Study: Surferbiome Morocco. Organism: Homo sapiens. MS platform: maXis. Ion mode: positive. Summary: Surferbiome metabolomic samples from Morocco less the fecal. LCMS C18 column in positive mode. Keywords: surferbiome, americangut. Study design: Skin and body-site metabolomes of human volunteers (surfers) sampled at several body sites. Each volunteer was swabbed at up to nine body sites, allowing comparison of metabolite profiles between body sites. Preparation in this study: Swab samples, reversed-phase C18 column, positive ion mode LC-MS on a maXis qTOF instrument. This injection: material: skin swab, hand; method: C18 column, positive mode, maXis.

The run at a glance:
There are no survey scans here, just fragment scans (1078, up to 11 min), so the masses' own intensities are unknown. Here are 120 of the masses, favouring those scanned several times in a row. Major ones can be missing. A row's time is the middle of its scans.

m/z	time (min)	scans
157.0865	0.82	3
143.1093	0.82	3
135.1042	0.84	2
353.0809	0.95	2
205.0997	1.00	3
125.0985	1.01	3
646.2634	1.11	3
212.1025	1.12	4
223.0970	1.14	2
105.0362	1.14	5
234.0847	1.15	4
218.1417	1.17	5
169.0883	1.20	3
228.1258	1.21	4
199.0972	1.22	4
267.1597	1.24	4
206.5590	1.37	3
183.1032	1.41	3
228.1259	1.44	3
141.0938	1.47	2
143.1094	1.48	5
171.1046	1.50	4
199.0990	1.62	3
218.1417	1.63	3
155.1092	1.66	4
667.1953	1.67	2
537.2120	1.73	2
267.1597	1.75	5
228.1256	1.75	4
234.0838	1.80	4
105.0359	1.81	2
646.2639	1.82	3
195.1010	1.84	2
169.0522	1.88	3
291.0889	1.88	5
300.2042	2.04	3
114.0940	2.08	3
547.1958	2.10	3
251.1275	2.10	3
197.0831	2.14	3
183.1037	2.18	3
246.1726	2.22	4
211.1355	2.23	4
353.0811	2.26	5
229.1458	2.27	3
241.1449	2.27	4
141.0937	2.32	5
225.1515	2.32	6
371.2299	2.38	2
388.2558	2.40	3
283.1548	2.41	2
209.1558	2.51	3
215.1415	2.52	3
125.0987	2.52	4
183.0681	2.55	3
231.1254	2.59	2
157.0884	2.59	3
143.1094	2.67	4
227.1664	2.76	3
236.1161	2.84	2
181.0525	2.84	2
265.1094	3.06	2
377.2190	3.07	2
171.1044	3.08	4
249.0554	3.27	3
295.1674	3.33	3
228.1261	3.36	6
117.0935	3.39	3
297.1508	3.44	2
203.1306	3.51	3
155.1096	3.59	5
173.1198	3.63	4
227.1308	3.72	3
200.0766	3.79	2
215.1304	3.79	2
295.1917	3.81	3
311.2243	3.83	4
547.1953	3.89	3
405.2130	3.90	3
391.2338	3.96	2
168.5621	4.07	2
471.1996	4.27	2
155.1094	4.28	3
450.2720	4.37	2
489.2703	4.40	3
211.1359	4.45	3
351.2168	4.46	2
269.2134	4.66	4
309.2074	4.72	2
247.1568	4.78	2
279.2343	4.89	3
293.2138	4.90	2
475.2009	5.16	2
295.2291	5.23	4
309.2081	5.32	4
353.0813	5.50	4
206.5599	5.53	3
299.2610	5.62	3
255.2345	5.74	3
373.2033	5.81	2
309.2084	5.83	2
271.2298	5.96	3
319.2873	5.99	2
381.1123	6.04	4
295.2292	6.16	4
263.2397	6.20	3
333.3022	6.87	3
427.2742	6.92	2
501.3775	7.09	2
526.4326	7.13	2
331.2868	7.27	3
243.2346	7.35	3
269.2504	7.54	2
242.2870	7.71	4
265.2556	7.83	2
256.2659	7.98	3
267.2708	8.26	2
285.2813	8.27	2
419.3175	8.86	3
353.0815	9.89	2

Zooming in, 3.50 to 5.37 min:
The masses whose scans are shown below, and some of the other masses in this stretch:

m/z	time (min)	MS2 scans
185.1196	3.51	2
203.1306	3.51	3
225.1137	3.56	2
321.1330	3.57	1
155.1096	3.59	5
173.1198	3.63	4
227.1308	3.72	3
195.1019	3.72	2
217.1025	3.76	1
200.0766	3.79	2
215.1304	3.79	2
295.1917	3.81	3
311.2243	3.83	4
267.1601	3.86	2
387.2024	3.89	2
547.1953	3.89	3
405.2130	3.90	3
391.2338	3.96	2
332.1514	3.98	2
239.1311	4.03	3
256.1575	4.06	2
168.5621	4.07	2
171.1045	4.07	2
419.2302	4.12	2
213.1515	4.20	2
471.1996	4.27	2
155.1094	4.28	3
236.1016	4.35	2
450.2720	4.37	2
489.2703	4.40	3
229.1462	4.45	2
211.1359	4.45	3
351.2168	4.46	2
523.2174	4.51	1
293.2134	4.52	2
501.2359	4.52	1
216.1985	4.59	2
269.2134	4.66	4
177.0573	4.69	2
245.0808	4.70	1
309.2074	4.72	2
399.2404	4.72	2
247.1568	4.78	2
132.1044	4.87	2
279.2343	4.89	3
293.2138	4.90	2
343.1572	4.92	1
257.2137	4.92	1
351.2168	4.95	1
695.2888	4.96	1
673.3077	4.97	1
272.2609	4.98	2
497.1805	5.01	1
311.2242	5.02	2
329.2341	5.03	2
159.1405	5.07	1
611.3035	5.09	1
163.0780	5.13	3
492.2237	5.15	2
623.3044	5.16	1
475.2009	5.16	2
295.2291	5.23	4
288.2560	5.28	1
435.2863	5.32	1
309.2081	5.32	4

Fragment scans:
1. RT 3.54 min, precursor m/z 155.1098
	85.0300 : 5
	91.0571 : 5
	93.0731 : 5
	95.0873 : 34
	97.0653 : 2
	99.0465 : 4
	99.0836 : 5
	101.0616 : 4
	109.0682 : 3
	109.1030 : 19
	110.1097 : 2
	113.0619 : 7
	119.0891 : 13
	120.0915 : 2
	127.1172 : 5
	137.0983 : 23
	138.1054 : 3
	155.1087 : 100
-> Likely formula C9H14O2 ([M+H]+, ion C9H15O2+).
Possible structures for C9H14O2 [M+H]+ (probability): 5-pent-1-enyloxolan-2-one, CCCC=CC1CCC(=O)O1 (0.14); 5-(3-methylbut-1-enyl)oxolan-2-one, CC(C)C=CC1CCC(=O)O1 (0.04); something else (0.82)
Fragment ions: m/z 85.0300 C4H5O2+ loss of C5H10; m/z 95.0873 C7H11+ loss of C2H4O2; m/z 97.0653 C6H9O+ loss of C3H6O; m/z 99.0465 C5H7O2+ loss of C4H8; m/z 101.0616 C5H9O2+ loss of C4H6; m/z 109.1030 C8H13+ loss of CH2O2; m/z 113.0619 C6H9O2+ loss of C3H6; m/z 137.0983 C9H13O+ loss of H2O; m/z 155.1087 precursor

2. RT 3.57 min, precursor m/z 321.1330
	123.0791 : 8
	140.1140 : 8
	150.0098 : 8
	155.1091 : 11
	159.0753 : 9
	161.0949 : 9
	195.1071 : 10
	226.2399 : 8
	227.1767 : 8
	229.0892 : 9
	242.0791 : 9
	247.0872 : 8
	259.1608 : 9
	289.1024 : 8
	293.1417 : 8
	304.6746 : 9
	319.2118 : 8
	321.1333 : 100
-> Tentative composition C12H21N2O8+. The call may need more than this one scan.

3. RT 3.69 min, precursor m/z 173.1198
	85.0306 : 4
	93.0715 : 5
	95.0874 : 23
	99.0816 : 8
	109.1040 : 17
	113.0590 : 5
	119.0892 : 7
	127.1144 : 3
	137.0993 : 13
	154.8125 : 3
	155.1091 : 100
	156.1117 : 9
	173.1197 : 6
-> Likely formula C9H16O3 ([M+H]+, ion C9H17O3+).
Possible structures for C9H16O3 [M+H]+ (probability): 4-oxononanoic acid, CCCCCC(=O)CCC(=O)O (0.20); 6-(2-hydroxybutyl)oxan-2-one, CCC(O)CC1CCCC(=O)O1 (0.06); something else (0.74)
Fragment ions: m/z 85.0306 C4H5O2+ loss of C5H12O; m/z 93.0715 C7H9+; m/z 95.0874 C7H11+ loss of C2H6O3; m/z 99.0816 C6H11O+ loss of C3H6O2; m/z 113.0590 C6H9O2+ loss of C3H8O; m/z 155.1091 C9H15O2+ loss of H2O; m/z 173.1197 precursor

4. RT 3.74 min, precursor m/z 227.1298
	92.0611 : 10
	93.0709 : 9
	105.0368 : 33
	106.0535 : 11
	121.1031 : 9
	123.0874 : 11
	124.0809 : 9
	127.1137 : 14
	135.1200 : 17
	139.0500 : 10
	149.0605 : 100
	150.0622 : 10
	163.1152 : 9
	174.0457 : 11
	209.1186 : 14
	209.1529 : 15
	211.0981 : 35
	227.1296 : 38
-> The ion is C12H19O4+.
Possible structures for C12H18O4 [M+H]+ (probability): Senkyunolide N, CCCCC1OC(=O)C2=C1CCC(O)C2O (0.09); 6-hexyl-3,3a,6,6a-tetrahydrofuro[3,4-b]furan-2,4-dione, CCCCCCC1OC(=O)C2CC(=O)OC12 (0.03); something else (0.88)
Fragment ions: m/z 93.0709 C7H9+; m/z 121.1031 C9H13+; m/z 127.1137 C8H15O+; m/z 149.0605 C9H9O2+; m/z 209.1186 C12H17O3+ loss of H2O; m/z 211.0981 C11H15O4+ loss of CH4; m/z 227.1296 precursor

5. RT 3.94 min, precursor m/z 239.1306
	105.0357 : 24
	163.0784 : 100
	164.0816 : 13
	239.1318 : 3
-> Likely formula C13H18O4 ([M+H]+, ion C13H19O4+).
Fragment ions: m/z 105.0357 C7H5O+; m/z 163.0784 C10H11O2+ loss of C3H8O2; m/z 239.1318 precursor

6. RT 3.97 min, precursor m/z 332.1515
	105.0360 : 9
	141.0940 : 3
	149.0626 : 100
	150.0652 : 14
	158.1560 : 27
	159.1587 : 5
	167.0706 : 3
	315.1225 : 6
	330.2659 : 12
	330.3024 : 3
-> The ion is C18H22NO5+.
Fragment ions: m/z 105.0360 C7H5O+; m/z 149.0626 C9H9O2+; m/z 315.1225 C18H19O5+ loss of NH3

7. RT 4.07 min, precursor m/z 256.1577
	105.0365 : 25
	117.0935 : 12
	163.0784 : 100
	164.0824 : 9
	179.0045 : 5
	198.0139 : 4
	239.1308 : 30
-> Likely formula C13H18O4 ([M+NH4]+, ion C13H22NO4+). Likely class: Benzene and substituted derivatives.
Possible structures for C13H18O4 [M+NH4]+ (probability): 1-(2-hydroxypropoxy)propan-2-yl benzoate, CC(O)COCC(C)OC(=O)c1ccccc1 (0.28); 1-(1-hydroxypropan-2-yloxy)propan-2-yl benzoate, CC(CO)OCC(C)OC(=O)c1ccccc1 (0.09); 2-(2-hydroxypropoxy)propyl benzoate, CC(O)COC(C)COC(=O)c1ccccc1 (0.07); 2-(1-hydroxypropan-2-yloxy)propyl benzoate, CC(CO)OC(C)COC(=O)c1ccccc1 (0.03); something else (0.53)
Fragment ions: m/z 117.0935 C6H13O2+; m/z 163.0784 C10H11O2+; m/z 239.1308 C13H19O4+ loss of NH3

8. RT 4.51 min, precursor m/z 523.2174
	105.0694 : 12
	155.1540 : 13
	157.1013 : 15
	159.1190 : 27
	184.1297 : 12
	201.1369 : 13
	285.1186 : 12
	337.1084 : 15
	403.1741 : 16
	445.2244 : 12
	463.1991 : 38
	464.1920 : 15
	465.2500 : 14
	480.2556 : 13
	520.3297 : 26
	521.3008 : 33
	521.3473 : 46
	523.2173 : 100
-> Losses from the precursor: C2H4O2 to 463.1991. By mass alone: 159.1190 C12H15+, 155.1540 C9H19N2+. No formula scored well. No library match.

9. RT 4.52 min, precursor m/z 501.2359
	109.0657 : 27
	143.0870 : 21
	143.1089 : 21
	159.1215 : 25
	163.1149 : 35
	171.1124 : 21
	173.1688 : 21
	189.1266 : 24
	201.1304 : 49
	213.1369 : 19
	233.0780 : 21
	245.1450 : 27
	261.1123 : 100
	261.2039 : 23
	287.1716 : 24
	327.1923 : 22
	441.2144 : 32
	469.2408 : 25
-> Losses from the precursor: C2H4O2 to 441.2144. By mass alone: 143.0870 C11H11+. No formula scored well. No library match.

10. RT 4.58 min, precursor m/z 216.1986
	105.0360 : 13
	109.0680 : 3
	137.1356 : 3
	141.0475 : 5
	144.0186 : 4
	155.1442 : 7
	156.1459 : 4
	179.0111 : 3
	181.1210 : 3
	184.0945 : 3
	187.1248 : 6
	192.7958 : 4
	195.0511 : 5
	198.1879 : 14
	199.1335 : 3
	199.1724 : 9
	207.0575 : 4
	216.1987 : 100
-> Tentative composition C12H26NO2+.

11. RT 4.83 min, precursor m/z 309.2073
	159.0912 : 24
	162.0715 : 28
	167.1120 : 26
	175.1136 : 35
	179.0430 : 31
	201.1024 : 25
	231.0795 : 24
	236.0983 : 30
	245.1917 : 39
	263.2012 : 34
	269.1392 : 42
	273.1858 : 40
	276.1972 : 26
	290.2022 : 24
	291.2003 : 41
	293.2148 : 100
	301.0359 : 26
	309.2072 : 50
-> Tentative composition C18H29O4+. Some main peaks are unassigned, so the spectrum may be mixed.

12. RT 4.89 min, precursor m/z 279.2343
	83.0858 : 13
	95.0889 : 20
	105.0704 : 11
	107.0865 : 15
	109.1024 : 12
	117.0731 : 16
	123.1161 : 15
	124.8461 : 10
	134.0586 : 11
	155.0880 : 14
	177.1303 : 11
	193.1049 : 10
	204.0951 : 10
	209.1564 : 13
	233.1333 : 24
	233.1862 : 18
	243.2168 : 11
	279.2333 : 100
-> Tentative composition C18H31O2+.

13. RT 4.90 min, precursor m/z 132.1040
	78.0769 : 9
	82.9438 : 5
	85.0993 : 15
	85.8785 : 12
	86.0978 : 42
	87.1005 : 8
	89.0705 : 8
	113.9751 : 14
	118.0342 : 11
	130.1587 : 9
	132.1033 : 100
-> Tentative composition C6H14NO2+. A better scan would help confirm this.

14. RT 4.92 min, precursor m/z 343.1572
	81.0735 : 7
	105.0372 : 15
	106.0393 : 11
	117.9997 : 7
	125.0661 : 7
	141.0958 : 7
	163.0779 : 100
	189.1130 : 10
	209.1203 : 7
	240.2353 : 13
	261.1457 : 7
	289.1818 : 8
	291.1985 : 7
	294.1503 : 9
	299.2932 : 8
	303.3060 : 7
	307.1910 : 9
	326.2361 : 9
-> [M+H]+ of C20H22O5; a weak lead is Di(propylene glycol) dibenzoate, CC(COCC(C)OC(=O)c1ccccc1)OC(=O)c1ccccc1 or something close to it.
Possible structures for C20H22O5 [M+H]+ (probability): Di(propylene glycol) dibenzoate, CC(COCC(C)OC(=O)c1ccccc1)OC(=O)c1ccccc1 (0.43); something else (0.57)
Fragment ions: m/z 163.0779 C10H11O2+; m/z 189.1130 C9H17O4+; m/z 209.1203 C12H17O3+

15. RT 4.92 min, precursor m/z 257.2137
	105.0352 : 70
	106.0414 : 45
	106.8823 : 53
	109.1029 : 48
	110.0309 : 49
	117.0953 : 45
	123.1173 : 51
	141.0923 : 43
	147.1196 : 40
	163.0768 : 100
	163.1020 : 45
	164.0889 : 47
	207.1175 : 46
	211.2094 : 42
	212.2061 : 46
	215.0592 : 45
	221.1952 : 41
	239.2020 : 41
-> Tentative composition C15H29O3+. Some main peaks are unassigned, so the spectrum may be mixed.

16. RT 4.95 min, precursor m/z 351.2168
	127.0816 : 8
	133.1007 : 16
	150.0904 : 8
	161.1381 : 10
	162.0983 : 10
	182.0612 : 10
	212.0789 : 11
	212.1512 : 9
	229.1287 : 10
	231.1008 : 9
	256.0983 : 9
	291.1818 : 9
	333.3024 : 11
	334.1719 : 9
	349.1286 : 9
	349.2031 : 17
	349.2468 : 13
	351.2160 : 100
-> Tentative composition C18H32NaO5+. This ion alone may not settle the call.

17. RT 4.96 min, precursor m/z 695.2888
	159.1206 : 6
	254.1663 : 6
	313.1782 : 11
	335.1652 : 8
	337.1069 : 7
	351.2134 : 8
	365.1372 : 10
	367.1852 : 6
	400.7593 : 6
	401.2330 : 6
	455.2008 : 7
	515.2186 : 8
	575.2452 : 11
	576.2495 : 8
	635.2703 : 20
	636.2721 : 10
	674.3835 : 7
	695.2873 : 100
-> Tentative composition C32H48NaO15+. The call may need more than this one scan.
Fragment ions: m/z 313.1782 C18H26NaO3+; m/z 575.2452 C28H40NaO11+; m/z 635.2703 C30H44NaO13+ loss of C2H4O2; m/z 695.2873 precursor

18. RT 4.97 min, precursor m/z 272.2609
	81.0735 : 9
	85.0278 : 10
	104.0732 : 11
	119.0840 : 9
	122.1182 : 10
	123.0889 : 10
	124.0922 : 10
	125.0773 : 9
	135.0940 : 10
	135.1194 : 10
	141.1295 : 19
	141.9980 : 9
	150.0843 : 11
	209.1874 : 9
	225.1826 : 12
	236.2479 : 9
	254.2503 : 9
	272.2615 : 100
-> Tentative composition C16H34NO2+.

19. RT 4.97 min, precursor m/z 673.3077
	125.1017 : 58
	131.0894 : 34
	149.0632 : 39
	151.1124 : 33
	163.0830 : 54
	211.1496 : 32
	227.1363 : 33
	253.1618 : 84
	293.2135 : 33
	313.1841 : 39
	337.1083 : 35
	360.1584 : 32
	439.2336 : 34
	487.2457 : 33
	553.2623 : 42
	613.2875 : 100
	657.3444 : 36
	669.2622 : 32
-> Losses from the precursor: C2H4O2 to 613.2875. No formula scored well. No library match.

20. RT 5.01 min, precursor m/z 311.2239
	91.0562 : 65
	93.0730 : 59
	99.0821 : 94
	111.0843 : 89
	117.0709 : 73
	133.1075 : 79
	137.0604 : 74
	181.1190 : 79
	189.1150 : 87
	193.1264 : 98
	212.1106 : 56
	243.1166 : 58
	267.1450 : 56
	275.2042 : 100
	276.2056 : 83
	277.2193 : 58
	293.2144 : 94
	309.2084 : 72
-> Tentative composition C18H31O4+. Some main peaks are unassigned, so the spectrum may be mixed.

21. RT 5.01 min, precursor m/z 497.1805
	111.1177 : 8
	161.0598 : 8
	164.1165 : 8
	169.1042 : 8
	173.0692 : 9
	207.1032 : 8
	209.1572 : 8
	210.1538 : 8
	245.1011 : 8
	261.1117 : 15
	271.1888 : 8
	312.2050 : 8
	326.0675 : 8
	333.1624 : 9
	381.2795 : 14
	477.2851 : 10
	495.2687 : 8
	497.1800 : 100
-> Tentative composition C25H30NaO9+. This ion alone may not settle the call.

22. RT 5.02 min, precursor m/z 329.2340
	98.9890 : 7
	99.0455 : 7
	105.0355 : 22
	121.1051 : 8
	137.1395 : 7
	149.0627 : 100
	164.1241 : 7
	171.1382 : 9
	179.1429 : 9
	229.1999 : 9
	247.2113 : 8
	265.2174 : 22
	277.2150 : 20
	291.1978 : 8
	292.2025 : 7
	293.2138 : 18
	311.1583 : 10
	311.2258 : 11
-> Tentative composition C18H33O5+.
Fragment ions: m/z 99.0455 C5H7O2+; m/z 105.0355 C7H5O+; m/z 149.0627 C9H9O2+; m/z 171.1382 C10H19O2+; m/z 179.1429 C12H19O+; m/z 265.2174 C17H29O2+ loss of CH2O2 + H2O; m/z 293.2138 C18H29O3+ loss of 2 H2O; m/z 311.2258 C18H31O4+ loss of H2O

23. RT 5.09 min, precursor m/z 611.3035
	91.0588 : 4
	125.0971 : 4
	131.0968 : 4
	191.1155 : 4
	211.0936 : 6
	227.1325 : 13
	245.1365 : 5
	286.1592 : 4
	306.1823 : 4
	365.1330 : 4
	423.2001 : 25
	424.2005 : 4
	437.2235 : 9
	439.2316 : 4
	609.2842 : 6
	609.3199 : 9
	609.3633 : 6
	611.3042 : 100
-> Tentative composition C29H48NaO12+.
Fragment ions: m/z 125.0971 C8H13O+; m/z 211.0936 C9H16NaO4+; m/z 423.2001 C20H32NaO8+; m/z 437.2235 C23H33O8+; m/z 439.2316 C21H36NaO8+; m/z 611.3042 precursor

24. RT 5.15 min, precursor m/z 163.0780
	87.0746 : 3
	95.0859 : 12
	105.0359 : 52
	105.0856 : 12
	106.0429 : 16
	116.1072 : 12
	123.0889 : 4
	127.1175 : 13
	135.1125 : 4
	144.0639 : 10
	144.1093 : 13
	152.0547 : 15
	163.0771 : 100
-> The ion is C10H11O2+. A better scan would help confirm this.
Possible structures for C10H10O2 [M+H]+ (probability): Benzoylacetone, CC(=O)CC(=O)c1ccccc1 (0.40); Allyl benzoate, C=CCOC(=O)c1ccccc1 (0.11); something else (0.49)
Fragment ions: m/z 105.0359 C7H5O+ loss of C3H6O; m/z 163.0771 precursor

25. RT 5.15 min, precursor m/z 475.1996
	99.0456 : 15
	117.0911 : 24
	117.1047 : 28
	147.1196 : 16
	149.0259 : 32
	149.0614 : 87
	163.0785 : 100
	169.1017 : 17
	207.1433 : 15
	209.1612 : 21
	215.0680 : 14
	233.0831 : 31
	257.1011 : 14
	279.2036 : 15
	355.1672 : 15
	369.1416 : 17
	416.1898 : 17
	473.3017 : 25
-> Tentative composition C25H31O9+. A better scan would help confirm this.

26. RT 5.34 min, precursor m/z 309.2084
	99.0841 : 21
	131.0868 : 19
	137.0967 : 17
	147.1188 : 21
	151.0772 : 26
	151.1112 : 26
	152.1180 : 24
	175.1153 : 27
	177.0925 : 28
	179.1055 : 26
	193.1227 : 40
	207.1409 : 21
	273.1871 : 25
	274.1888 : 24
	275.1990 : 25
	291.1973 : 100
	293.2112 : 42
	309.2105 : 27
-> The ion is C18H29O4+.
Fragment ions: m/z 131.0868 C10H11+; m/z 137.0967 C9H13O+; m/z 147.1188 C11H15+; m/z 151.0772 C9H11O2+; m/z 177.0925 C11H13O2+; m/z 193.1227 C12H17O2+; m/z 207.1409 C13H19O2+; m/z 273.1871 C18H25O2+ loss of 2 H2O; m/z 291.1973 C18H27O3+ loss of H2O; m/z 309.2105 precursor

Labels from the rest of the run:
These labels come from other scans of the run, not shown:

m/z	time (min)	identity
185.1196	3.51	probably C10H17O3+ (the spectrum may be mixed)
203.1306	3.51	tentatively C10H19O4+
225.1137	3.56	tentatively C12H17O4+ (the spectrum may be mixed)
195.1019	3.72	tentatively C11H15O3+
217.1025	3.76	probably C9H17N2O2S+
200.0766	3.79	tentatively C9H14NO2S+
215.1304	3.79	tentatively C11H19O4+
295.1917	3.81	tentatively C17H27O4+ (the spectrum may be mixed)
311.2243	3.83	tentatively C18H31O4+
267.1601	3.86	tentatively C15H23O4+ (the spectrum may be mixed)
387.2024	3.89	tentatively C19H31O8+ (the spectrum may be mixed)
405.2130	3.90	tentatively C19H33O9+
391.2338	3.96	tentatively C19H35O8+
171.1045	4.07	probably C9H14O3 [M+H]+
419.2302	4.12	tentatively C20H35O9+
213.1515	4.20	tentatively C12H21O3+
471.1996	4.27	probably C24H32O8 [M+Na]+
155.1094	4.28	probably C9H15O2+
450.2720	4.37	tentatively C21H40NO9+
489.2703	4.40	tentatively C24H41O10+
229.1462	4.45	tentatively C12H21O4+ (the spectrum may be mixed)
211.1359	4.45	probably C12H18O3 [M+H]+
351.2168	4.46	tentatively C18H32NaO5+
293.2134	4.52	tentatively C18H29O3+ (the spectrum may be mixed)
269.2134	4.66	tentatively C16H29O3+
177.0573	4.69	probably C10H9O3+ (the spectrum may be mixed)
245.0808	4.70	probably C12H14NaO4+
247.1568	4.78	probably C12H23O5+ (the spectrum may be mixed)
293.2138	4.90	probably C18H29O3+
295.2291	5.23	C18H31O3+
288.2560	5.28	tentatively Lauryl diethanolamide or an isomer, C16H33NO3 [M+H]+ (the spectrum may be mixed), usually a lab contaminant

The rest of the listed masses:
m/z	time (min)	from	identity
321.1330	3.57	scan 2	tentatively C12H21N2O8+
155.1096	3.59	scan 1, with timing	probably [M+H-H2O]+ of the molecule that gives 173.1198 (C9H16O3)
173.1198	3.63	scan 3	probably C9H16O3 [M+H]+
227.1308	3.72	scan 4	C12H19O4+
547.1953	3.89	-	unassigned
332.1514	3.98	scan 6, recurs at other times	C18H22NO5+ (perhaps background, or a peak's tail)
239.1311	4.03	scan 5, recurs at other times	probably C13H18O4 [M+H]+ (perhaps background, or a peak's tail)
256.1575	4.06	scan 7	probably C13H18O4 [M+NH4]+
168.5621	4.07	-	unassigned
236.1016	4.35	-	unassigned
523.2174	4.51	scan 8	unassigned
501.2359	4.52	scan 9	unassigned
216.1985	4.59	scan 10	tentatively C12H26NO2+
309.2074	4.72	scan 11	tentatively C18H29O4+ (the spectrum may be mixed)
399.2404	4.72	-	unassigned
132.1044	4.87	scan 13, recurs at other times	tentatively C6H14NO2+ (perhaps background, or a peak's tail)
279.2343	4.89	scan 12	tentatively C18H31O2+
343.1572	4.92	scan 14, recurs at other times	tentatively Di(propylene glycol) dibenzoate or an isomer, C20H22O5 [M+H]+, usually a lab contaminant (perhaps background, or a peak's tail)
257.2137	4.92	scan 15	tentatively C15H29O3+ (the spectrum may be mixed)
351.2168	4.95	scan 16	tentatively C18H32NaO5+
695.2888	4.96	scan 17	tentatively C32H48NaO15+
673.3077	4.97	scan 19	unassigned
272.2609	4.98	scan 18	tentatively C16H34NO2+
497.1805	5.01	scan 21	tentatively C25H30NaO9+
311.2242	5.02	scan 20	tentatively C18H31O4+ (the spectrum may be mixed)
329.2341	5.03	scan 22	tentatively C18H33O5+
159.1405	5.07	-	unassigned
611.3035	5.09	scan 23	tentatively C29H48NaO12+
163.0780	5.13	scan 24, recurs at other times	probably C10H11O2+ (perhaps background, or a peak's tail)
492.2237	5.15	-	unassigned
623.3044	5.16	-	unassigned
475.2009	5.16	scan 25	tentatively C25H31O9+
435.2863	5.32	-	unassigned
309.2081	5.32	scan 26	C18H29O4+

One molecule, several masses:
- At 3.63 min, 2 masses probably come from one molecule, C9H16O3: 173.1198 [M+H]+ and 155.1096 [M+H-H2O]+.